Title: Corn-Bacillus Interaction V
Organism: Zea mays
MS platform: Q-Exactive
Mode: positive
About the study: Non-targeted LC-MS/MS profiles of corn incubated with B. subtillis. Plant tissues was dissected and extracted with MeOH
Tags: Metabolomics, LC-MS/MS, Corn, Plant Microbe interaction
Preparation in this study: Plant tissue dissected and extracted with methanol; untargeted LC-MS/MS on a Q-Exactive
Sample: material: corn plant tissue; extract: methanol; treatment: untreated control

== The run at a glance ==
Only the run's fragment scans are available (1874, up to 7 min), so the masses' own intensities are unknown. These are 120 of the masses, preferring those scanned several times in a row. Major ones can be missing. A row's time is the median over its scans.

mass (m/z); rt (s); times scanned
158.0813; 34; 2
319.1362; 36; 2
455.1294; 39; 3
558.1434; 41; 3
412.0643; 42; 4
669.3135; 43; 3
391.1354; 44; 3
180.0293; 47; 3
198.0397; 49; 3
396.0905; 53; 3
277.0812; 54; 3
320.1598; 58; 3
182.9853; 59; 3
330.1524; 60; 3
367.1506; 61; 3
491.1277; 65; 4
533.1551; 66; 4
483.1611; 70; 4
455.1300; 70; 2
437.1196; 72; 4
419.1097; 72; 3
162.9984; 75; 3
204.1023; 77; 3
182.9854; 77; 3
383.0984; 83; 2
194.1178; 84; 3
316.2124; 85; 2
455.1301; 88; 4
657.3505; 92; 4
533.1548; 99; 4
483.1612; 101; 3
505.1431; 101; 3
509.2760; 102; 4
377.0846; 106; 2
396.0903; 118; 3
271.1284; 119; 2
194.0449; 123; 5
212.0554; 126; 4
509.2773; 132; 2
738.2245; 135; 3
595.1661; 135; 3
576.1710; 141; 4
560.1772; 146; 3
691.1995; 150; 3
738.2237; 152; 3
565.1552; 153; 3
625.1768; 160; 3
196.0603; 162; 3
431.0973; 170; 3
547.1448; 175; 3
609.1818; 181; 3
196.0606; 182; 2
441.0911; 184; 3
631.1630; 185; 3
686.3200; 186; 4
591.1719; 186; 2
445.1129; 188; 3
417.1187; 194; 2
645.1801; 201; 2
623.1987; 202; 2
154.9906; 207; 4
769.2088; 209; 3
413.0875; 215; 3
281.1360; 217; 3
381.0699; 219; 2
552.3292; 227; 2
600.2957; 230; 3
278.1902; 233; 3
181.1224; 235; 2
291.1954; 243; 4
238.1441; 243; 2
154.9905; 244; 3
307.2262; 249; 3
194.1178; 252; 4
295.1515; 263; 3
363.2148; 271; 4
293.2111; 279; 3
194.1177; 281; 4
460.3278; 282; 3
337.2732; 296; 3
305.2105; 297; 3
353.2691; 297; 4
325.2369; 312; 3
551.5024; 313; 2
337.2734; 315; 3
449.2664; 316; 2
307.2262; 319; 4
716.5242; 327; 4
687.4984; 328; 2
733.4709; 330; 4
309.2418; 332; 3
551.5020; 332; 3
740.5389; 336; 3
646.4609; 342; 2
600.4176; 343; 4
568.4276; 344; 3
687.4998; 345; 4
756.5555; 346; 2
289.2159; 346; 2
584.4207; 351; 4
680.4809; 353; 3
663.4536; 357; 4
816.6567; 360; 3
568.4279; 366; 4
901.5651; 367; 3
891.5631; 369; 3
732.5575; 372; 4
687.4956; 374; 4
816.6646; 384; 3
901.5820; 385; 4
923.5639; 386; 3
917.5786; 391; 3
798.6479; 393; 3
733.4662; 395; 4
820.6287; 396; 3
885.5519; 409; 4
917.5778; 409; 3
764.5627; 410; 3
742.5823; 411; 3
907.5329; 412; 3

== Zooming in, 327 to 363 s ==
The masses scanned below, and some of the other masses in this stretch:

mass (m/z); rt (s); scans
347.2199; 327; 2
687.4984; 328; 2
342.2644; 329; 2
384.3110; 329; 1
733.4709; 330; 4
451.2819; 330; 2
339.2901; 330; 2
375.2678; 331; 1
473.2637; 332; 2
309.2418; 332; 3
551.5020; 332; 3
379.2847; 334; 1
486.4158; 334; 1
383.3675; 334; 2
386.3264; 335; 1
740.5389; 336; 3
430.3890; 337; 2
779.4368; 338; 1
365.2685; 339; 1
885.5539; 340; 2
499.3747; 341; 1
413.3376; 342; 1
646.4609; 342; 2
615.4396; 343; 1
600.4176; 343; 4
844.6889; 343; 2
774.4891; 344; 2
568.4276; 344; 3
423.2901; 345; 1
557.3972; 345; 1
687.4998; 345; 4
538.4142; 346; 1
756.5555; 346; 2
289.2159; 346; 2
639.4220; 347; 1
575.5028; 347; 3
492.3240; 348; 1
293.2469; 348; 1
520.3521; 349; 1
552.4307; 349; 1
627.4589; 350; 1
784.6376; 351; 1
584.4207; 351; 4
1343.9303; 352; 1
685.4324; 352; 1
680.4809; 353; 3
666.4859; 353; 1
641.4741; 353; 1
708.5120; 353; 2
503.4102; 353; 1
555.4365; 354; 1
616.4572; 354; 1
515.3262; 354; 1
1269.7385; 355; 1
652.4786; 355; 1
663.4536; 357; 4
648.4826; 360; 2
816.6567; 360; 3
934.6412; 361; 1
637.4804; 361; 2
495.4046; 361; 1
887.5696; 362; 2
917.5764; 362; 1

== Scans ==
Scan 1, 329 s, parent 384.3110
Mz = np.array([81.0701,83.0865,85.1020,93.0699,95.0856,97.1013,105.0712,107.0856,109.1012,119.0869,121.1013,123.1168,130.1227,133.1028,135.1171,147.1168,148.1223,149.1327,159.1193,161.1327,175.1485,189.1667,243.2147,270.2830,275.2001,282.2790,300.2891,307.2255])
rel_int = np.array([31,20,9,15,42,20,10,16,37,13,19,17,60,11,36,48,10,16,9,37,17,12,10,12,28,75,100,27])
Ion formula C22H42NO4+; adduct and structure open.
Peaks:
81.0701 C6H9+
83.0865 C6H11+
85.1020 C6H13+
93.0699 C7H9+
95.0856 C7H11+
97.1013 C7H13+
107.0856 C8H11+
109.1012 C8H13+
121.1013 C9H13+
123.1168 C9H15+
135.1171 C10H15+
147.1168 C11H15+
149.1327 C11H17+
161.1327 C12H17+
175.1485 C13H19+
282.2790 C18H36NO+
300.2891 C18H38NO2+
307.2255 C19H31O3+

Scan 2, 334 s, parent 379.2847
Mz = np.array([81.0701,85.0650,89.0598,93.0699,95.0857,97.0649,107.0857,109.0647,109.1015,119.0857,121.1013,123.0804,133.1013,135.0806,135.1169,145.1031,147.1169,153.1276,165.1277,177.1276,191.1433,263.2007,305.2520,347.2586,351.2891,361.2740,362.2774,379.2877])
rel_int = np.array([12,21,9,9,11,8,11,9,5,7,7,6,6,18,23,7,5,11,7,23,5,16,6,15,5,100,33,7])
C23H39O4+; most likely C23H38O4 as [M+H]+. No structure assigned.
Peaks:
81.0701 C6H9+
85.0650 C5H9O+
93.0699 C7H9+
95.0857 C7H11+
97.0649 C6H9O+
107.0857 C8H11+
109.0647 C7H9O+
109.1015 C8H13+
119.0857 C9H11+
121.1013 C9H13+
123.0804 C8H11O+
133.1013 C10H13+
135.0806 C9H11O+
135.1169 C10H15+
147.1169 C11H15+
153.1276 C10H17O+
165.1277 C11H17O+
177.1276 C12H17O+
191.1433 C13H19O+
263.2007 C17H27O2+
347.2586 C22H35O3+
351.2891 C22H39O3+
361.2740 C23H37O3+
379.2877 C23H39O4+ (precursor)
Structure candidates for C23H38O4 [M+H]+, most likely first:
Meteneprost, C=C1CC(O)C(C=CC(O)C(C)(C)CCCC)C1CC=CCCCC(=O)O, p=0.14
not listed, p=0.86

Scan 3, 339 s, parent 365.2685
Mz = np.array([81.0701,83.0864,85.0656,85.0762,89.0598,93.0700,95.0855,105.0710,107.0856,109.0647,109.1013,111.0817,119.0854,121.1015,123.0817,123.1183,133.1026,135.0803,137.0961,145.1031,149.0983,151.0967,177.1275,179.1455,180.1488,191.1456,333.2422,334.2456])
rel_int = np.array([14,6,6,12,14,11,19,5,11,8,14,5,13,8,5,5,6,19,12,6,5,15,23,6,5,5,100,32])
C22H37O4+; most likely C22H36O4 as [M+H]+. No structure assigned.
Peaks:
81.0701 C6H9+
83.0864 C6H11+
85.0656 C5H9O+
93.0700 C7H9+
95.0855 C7H11+
107.0856 C8H11+
109.0647 C7H9O+
109.1013 C8H13+
119.0854 C9H11+
121.1015 C9H13+
135.0803 C9H11O+
137.0961 C9H13O+
151.0967 C6H15O4+
177.1275 C12H17O+
333.2422 C21H33O3+

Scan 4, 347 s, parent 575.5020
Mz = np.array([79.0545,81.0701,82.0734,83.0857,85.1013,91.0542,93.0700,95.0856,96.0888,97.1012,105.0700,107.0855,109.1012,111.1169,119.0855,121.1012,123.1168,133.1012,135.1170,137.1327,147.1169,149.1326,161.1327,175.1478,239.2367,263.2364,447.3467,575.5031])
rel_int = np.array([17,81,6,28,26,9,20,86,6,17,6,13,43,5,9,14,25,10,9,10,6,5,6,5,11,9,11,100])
Best ion formula, uncertain: C37H67O4+. This spectrum alone may not be enough to confirm it.
Peaks:
79.0545 C6H7+
81.0701 C6H9+
83.0857 C6H11+
85.1013 C6H13+
91.0542 C7H7+
93.0700 C7H9+
95.0856 C7H11+
97.1012 C7H13+
105.0700 C8H9+
107.0855 C8H11+
109.1012 C8H13+
111.1169 C8H15+
119.0855 C9H11+
121.1012 C9H13+
123.1168 C9H15+
133.1012 C10H13+
135.1170 C10H15+
137.1327 C10H17+
147.1169 C11H15+
149.1326 C11H17+
161.1327 C12H17+
175.1478 C13H19+
239.2367 C16H31O+
263.2364 C18H31O+
447.3467 C28H47O4+
575.5031 C37H67O4+ (precursor)

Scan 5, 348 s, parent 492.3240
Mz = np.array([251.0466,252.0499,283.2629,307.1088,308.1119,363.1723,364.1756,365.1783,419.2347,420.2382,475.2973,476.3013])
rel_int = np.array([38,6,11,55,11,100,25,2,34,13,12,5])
Tentatively bis(2,4-ditert-butylphenyl) hydrogen phosphate, CC(C)(C)c1ccc(OP(=O)(O)Oc2ccc(C(C)(C)C)cc2C(C)(C)C)c(C(C)(C)C)c1 (C28H43O4P, [M+NH4]+). Likely class: Organic phosphoric acids and derivatives.
Peaks:
251.0466 C12H12O4P+
307.1088 C16H20O4P+
363.1723 C20H28O4P+
419.2347 C24H36O4P+
475.2973 C28H44O4P+
Structure candidates for C28H43O4P [M+NH4]+, most likely first:
bis(2,4-ditert-butylphenyl) hydrogen phosphate, CC(C)(C)c1ccc(OP(=O)(O)Oc2ccc(C(C)(C)C)cc2C(C)(C)C)c(C(C)(C)C)c1, p=0.63
bis(2,6-ditert-butylphenyl) hydrogen phosphate, CC(C)(C)c1cccc(C(C)(C)C)c1OP(=O)(O)Oc1c(C(C)(C)C)cccc1C(C)(C)C, p=0.04
bis(3,5-ditert-butylphenyl) hydrogen phosphate, CC(C)(C)c1cc(OP(=O)(O)Oc2cc(C(C)(C)C)cc(C(C)(C)C)c2)cc(C(C)(C)C)c1, p=0.03
not listed, p=0.30

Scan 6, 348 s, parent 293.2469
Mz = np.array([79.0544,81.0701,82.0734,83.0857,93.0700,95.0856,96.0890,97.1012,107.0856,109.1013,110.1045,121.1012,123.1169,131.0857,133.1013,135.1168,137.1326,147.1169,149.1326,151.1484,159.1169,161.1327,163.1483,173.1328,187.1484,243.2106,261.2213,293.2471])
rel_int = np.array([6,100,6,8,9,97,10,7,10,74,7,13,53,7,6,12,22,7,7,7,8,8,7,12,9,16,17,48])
A weak lead: FA 18:3 methyl ester, C19H32O2, [M+H]+.
Peaks:
79.0544 C6H7+
81.0701 C6H9+
83.0857 C6H11+
93.0700 C7H9+
95.0856 C7H11+
97.1012 C7H13+
107.0856 C8H11+
109.1013 C8H13+
121.1012 C9H13+
123.1169 C9H15+
131.0857 C10H11+
133.1013 C10H13+
135.1168 C10H15+
137.1326 C10H17+
147.1169 C11H15+
149.1326 C11H17+
151.1484 C11H19+
159.1169 C12H15+
161.1327 C12H17+
163.1483 C12H19+
243.2106 C18H27+
261.2213 C18H29O+
293.2471 C19H33O2+ (precursor)

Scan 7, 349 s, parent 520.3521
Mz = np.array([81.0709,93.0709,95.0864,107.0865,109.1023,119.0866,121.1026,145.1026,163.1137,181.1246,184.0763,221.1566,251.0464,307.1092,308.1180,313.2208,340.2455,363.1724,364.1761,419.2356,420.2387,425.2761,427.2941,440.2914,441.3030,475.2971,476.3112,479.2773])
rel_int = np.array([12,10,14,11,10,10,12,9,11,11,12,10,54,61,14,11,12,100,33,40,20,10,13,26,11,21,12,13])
By mass alone: 119.0866 C9H11+, 109.1023 C8H13+, 107.0865 C8H11+, 95.0864 C7H11+, 93.0709 C7H9+, 81.0709 C6H9+. No confident formula. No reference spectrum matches.

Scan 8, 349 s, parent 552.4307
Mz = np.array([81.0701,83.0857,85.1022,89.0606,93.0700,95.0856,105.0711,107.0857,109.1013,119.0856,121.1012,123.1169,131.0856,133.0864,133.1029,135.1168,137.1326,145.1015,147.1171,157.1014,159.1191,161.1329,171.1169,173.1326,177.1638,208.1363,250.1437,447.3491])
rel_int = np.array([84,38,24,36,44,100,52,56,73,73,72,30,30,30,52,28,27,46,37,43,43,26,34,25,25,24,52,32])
By mass alone: 173.1326 C13H17+, 171.1169 C13H15+, 161.1329 C12H17+, 157.1014 C12H13+, 147.1171 C11H15+, 145.1015 C11H13+, 137.1326 C10H17+, 135.1168 C10H15+, 133.0864 C6H13O3+, 131.0856 C10H11+, 123.1169 C9H15+, 121.1012 C9H13+, 119.0856 C9H11+, 109.1013 C8H13+, 107.0857 C8H11+, 95.0856 C7H11+, 93.0700 C7H9+, 89.0606 C4H9O2+, 85.1022 C6H13+, 83.0857 C6H11+, 81.0701 C6H9+. No confident formula. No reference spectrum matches.

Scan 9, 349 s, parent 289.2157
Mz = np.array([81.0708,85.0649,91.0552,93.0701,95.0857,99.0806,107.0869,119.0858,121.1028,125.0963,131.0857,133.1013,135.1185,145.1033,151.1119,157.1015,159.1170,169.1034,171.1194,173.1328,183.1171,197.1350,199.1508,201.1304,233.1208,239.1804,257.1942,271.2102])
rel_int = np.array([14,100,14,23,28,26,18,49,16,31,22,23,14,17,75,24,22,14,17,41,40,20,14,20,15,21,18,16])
By mass alone: 173.1328 C13H17+, 159.1170 C12H15+, 157.1015 C12H13+, 133.1013 C10H13+, 131.0857 C10H11+, 119.0858 C9H11+, 95.0857 C7H11+, 93.0701 C7H9+, 91.0552 C7H7+, 81.0708 C6H9+. Tentative formulas, best first: C19H29O2+ 0.50. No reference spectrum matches.

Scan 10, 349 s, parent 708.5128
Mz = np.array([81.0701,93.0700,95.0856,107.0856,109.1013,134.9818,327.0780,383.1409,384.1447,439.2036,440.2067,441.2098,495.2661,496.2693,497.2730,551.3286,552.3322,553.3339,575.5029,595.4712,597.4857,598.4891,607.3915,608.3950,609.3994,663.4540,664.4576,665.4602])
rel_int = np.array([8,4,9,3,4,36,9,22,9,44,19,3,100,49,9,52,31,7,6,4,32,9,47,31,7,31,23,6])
Losses from the precursor: C2H7N to 663.4540. By mass alone: 95.0856 C7H11+, 81.0701 C6H9+. No confident formula. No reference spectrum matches.

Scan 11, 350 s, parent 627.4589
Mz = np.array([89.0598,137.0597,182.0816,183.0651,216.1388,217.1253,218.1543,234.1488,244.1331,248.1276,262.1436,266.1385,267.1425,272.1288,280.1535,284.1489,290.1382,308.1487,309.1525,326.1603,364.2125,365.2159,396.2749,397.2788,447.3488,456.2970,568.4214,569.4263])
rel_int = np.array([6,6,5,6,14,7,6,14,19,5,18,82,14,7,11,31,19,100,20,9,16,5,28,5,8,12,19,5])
Best ion formula, uncertain: C34H63N2O8+.
Peaks:
137.0597 C8H9O2+
182.0816 C9H12NO3+
183.0651 C9H11O4+
216.1388 C14H18NO+
218.1543 C14H20NO+
234.1488 C14H20NO2+
244.1331 C15H18NO2+
248.1276 C14H18NO3+
262.1436 C15H20NO3+
266.1385 C14H20NO4+
272.1288 C16H18NO3+
280.1535 C15H22NO4+
284.1489 C14H22NO5+
290.1382 C16H20NO4+
308.1487 C16H22NO5+
326.1603 C16H24NO6+
396.2749 C22H38NO5+
447.3488 C28H47O4+
456.2970 C24H42NO7+
568.4214 C32H58NO7+

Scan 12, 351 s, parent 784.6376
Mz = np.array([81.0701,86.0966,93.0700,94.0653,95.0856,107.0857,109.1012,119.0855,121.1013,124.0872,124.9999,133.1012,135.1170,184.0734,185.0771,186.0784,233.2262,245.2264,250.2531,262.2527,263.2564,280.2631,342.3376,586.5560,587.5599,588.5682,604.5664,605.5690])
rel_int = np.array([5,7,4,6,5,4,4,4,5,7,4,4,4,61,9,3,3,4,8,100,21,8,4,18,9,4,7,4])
By mass alone: 95.0856 C7H11+, 94.0653 C6H8N+, 86.0966 C5H12N+, 81.0701 C6H9+. No confident formula. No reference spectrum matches.

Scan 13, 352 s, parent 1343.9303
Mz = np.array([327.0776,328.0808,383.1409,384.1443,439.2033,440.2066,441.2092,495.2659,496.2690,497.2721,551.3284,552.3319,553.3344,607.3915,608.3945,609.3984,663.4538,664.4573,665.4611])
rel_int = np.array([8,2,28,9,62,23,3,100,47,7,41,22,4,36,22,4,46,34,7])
A weak lead: PA 33:1, C36H69O8P, [2M+Na]+. This ion alone may not settle the call.

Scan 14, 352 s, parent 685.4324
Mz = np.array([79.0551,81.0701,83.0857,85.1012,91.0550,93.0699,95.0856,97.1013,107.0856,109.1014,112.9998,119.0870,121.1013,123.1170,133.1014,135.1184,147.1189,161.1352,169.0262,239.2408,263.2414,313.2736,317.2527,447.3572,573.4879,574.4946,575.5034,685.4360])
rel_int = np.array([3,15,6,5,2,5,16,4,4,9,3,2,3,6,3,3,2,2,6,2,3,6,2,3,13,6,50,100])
Ion formula C42H63NaO4P+; adduct and structure open. This ion alone may not settle the call.

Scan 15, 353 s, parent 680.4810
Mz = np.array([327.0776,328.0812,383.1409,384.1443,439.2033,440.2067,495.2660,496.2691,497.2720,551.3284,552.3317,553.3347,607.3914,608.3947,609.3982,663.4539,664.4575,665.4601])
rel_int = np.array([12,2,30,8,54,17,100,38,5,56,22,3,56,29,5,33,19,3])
Likely Tris(2,4-di-tert-butylphenyl)phosphate, CC(C)(C)c1ccc(OP(=O)(Oc2ccc(C(C)(C)C)cc2C(C)(C)C)Oc2ccc(C(C)(C)C)cc2C(C)(C)C)c(C(C)(C)C)c1 (C42H63O4P, [M+NH4]+). Likely class: Organic phosphoric acids and derivatives.
Peaks:
327.0776 C18H16O4P+
383.1409 C22H24O4P+
439.2033 C26H32O4P+
495.2660 C30H40O4P+
551.3284 C34H48O4P+
607.3914 C38H56O4P+
663.4539 C42H64O4P+
664.4575 C42H65O4P+•
Structure candidates for C42H63O4P [M+NH4]+, most likely first:
Tris(2,4-di-tert-butylphenyl)phosphate, CC(C)(C)c1ccc(OP(=O)(Oc2ccc(C(C)(C)C)cc2C(C)(C)C)Oc2ccc(C(C)(C)C)cc2C(C)(C)C)c(C(C)(C)C)c1, p=0.86
not listed, p=0.14

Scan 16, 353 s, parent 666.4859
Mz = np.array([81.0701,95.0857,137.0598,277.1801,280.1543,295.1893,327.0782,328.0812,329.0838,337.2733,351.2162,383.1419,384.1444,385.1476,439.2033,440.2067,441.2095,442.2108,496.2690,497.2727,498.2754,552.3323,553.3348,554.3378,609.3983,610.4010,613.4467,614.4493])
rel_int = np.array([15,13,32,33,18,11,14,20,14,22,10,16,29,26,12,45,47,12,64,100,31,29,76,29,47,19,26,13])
By mass alone: 95.0857 C7H11+, 81.0701 C6H9+. No confident formula. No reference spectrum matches.

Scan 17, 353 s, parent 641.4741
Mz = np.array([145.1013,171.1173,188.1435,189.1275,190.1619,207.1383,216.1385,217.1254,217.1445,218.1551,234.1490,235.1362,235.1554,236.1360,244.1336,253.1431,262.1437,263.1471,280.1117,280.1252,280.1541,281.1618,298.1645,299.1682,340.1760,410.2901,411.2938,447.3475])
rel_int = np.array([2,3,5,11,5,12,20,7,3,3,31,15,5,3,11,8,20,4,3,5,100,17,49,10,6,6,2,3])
Best ion formula, uncertain: C35H65N2O8+.
Peaks:
188.1435 C13H18N+
189.1275 C13H17O+
207.1383 C13H19O2+
216.1385 C14H18NO+
234.1490 C14H20NO2+
235.1362 C17H17N+•
244.1336 C15H18NO2+
253.1431 C14H21O4+
262.1437 C15H20NO3+
280.1541 C15H22NO4+
281.1618 C15H23NO4+•
298.1645 C15H24NO5+
340.1760 C17H26NO6+
410.2901 C23H40NO5+

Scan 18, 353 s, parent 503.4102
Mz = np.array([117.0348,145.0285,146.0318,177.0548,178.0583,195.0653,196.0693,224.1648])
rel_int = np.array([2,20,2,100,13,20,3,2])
Ion formula C32H55O4+; adduct and structure open. Likely class: Cinnamic acids and derivatives.
Peaks:
145.0285 C9H5O2+
177.0548 C10H9O3+
195.0653 C10H11O4+

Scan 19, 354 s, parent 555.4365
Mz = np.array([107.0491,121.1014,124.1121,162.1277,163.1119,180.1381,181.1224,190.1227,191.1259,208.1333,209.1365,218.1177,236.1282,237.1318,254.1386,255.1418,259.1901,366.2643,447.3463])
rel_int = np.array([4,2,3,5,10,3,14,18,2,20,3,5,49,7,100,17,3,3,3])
Best ion formula, uncertain: C31H59N2O6+.
Peaks:
107.0491 C7H7O+
162.1277 C11H16N+
163.1119 C11H15O+
181.1224 C11H17O2+
190.1227 C12H16NO+
208.1333 C12H18NO2+
218.1177 C13H16NO2+
236.1282 C13H18NO3+
254.1386 C13H20NO4+

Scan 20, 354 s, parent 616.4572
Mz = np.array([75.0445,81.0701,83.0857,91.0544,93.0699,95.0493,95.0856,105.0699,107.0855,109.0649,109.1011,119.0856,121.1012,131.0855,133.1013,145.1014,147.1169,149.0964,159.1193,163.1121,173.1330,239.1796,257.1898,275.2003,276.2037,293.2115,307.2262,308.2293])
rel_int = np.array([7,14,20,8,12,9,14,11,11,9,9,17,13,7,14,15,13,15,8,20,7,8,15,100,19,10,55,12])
Tentative formulas, best first: C37H62NO6+ 0.57. Assuming C37H62NO6+: assigned product ions: 307.2262 C19H31O3+, 293.2115 C18H29O3+, 275.2003 C18H27O2+, 257.1898 C18H25O+, 239.1796 C18H23+, 173.1330 C13H17+, 163.1121 C11H15O+, 149.0964 C10H13O+, 147.1169 C11H15+, 145.1014 C11H13+, 133.1013 C10H13+, 131.0855 C10H11+, 121.1012 C9H13+, 119.0856 C9H11+, 109.1011 C8H13+, 109.0649 C7H9O+, 107.0855 C8H11+, 105.0699 C8H9+, 95.0856 C7H11+, 95.0493 C6H7O+, 93.0699 C7H9+, 91.0544 C7H7+, 83.0857 C6H11+, 81.0701 C6H9+, 75.0445 C3H7O2+. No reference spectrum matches.

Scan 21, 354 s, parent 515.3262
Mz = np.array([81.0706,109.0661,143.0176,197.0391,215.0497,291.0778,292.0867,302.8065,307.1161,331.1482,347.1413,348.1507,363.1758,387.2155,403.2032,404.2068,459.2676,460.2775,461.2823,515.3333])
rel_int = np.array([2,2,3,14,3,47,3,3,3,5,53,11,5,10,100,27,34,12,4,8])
C31H48O4P+; most likely C31H47O4P as [M+H]+. No structure assigned.
Peaks:
291.0778 C15H16O4P+
347.1413 C19H24O4P+
348.1507 C19H25O4P+•
403.2032 C23H32O4P+
459.2676 C27H40O4P+
515.3333 C31H48O4P+ (precursor)
Structure candidates for C31H47O4P [M+H]+, most likely first:
CC(=O)CP(=O)(Oc1ccc(C(C)(C)C)cc1C(C)(C)C)Oc1ccc(C(C)(C)C)cc1C(C)(C)C (in silico), p=0.06
CC(C)(C)c1cc2c(c(C(C)(C)C)c1)OP(=O)(O)Oc1c(cc(C(C)(C)C)cc1C(C)(C)C)CCC2, p=0.06
not listed, p=0.88

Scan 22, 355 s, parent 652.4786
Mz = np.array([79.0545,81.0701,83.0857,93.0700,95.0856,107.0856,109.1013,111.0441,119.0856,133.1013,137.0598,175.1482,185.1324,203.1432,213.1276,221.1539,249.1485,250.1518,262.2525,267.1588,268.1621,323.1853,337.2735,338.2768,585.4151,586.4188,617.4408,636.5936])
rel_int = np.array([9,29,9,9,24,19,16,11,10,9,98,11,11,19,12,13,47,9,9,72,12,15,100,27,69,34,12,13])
C37H66NO8+; most likely C37H62O8 as [M+NH4]+. No structure assigned.
Peaks:
79.0545 C6H7+
81.0701 C6H9+
83.0857 C6H11+
93.0700 C7H9+
95.0856 C7H11+
107.0856 C8H11+
109.1013 C8H13+
111.0441 C6H7O2+
119.0856 C9H11+
133.1013 C10H13+
137.0598 C8H9O2+
175.1482 C13H19+
185.1324 C14H17+
203.1432 C14H19O+
213.1276 C15H17O+
221.1539 C14H21O2+
249.1485 C15H21O3+
262.2525 C18H32N+
267.1588 C15H23O4+
323.1853 C18H27O5+
337.2735 C21H37O3+
585.4151 C36H57O6+
617.4408 C37H61O7+

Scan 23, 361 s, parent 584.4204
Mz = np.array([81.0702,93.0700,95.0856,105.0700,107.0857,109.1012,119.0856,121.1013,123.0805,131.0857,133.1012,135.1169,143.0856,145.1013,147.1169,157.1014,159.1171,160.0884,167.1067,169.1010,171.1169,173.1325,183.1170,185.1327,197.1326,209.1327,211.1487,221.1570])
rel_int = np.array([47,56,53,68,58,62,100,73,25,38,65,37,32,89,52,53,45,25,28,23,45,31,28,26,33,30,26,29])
By mass alone: 173.1325 C13H17+, 171.1169 C13H15+, 169.1010 C13H13+, 159.1171 C12H15+, 157.1014 C12H13+, 147.1169 C11H15+, 145.1013 C11H13+, 143.0856 C11H11+, 135.1169 C10H15+, 133.1012 C10H13+, 131.0857 C10H11+, 121.1013 C9H13+, 119.0856 C9H11+, 109.1012 C8H13+, 107.0857 C8H11+, 105.0700 C8H9+, 95.0856 C7H11+, 93.0700 C7H9+, 81.0702 C6H9+. No confident formula. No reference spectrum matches.

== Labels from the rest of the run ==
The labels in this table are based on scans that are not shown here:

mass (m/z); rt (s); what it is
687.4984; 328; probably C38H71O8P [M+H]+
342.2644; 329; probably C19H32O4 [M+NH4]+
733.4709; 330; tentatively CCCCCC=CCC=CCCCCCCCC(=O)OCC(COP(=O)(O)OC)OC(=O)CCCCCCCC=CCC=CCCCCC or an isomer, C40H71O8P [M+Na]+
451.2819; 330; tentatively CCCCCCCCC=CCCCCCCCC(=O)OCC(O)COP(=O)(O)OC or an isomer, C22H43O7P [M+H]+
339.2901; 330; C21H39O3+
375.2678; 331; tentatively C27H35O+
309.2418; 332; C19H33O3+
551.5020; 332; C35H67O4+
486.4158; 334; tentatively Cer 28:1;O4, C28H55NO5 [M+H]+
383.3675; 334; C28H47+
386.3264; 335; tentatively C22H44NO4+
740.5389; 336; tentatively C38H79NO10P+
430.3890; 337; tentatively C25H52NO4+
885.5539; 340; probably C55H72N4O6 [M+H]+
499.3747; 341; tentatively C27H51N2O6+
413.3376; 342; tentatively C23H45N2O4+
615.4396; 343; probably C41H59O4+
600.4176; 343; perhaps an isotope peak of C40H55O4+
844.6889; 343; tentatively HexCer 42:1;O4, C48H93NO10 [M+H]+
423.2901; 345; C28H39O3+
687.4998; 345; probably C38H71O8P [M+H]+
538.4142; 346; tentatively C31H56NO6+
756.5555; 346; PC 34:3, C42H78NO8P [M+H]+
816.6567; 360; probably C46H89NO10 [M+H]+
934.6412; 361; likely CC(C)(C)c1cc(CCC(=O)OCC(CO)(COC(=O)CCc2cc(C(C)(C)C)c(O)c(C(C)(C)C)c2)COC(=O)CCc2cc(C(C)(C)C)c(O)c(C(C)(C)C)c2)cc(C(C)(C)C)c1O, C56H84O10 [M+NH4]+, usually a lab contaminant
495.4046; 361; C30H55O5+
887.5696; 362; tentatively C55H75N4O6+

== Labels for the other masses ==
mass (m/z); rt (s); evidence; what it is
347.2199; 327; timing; probably [M+Na]+ of the molecule that gives 342.2644 (C19H32O4)
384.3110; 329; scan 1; C22H42NO4+
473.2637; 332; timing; probably [M+Na]+ of the molecule that gives 451.2819 (tentatively CCCCCCCCC=CCCCCCCCC(=O)OCC(O)COP(=O)(O)OC or an isomer)
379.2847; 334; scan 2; probably C23H38O4 [M+H]+
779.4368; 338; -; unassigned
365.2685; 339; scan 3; probably C22H36O4 [M+H]+
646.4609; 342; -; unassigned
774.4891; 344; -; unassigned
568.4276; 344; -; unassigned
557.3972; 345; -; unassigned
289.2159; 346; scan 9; unassigned
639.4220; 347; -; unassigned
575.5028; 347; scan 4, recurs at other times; tentatively C37H67O4+ (perhaps background, or a peak's tail)
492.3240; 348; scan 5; tentatively bis(2,4-ditert-butylphenyl) hydrogen phosphate, C28H43O4P [M+NH4]+, usually a lab contaminant
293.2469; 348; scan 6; tentatively FA 18:3 methyl ester, C19H32O2 [M+H]+
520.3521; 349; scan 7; unassigned
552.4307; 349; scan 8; unassigned
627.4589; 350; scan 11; tentatively C34H63N2O8+
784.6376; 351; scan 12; unassigned
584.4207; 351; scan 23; unassigned
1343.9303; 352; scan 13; tentatively PA 33:1, C36H69O8P [2M+Na]+
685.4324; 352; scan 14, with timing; probably [M+Na]+ of the molecule that gives 680.4809 (likely Tris(2,4-di-tert-butylphenyl)phosphate), usually a lab contaminant
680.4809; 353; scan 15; likely Tris(2,4-di-tert-butylphenyl)phosphate, C42H63O4P [M+NH4]+, usually a lab contaminant
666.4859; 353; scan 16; unassigned
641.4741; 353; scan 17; tentatively C35H65N2O8+
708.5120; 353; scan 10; unassigned
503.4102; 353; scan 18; C32H55O4+
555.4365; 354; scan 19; tentatively C31H59N2O6+
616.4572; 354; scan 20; unassigned
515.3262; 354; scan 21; probably C31H47O4P [M+H]+
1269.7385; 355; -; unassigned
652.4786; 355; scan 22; probably C37H62O8 [M+NH4]+
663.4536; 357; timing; probably [M+H]+ of the molecule that gives 680.4809 (likely Tris(2,4-di-tert-butylphenyl)phosphate), usually a lab contaminant
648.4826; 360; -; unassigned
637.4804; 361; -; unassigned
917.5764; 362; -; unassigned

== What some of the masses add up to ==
- At 329 s, 2 masses probably come from one molecule, C19H32O4: 342.2644 [M+NH4]+ and 347.2199 [M+Na]+.
- At 330 s, 2 masses probably come from one molecule, tentatively CCCCCCCCC=CCCCCCCCC(=O)OCC(O)COP(=O)(O)OC or an isomer (C22H43O7P): 451.2819 [M+H]+ and 473.2637 [M+Na]+.
- At 353 s, 3 masses probably come from one molecule, likely Tris(2,4-di-tert-butylphenyl)phosphate (C42H63O4P), usually a lab contaminant: 680.4809 [M+NH4]+, 663.4536 [M+H]+ and 685.4324 [M+Na]+.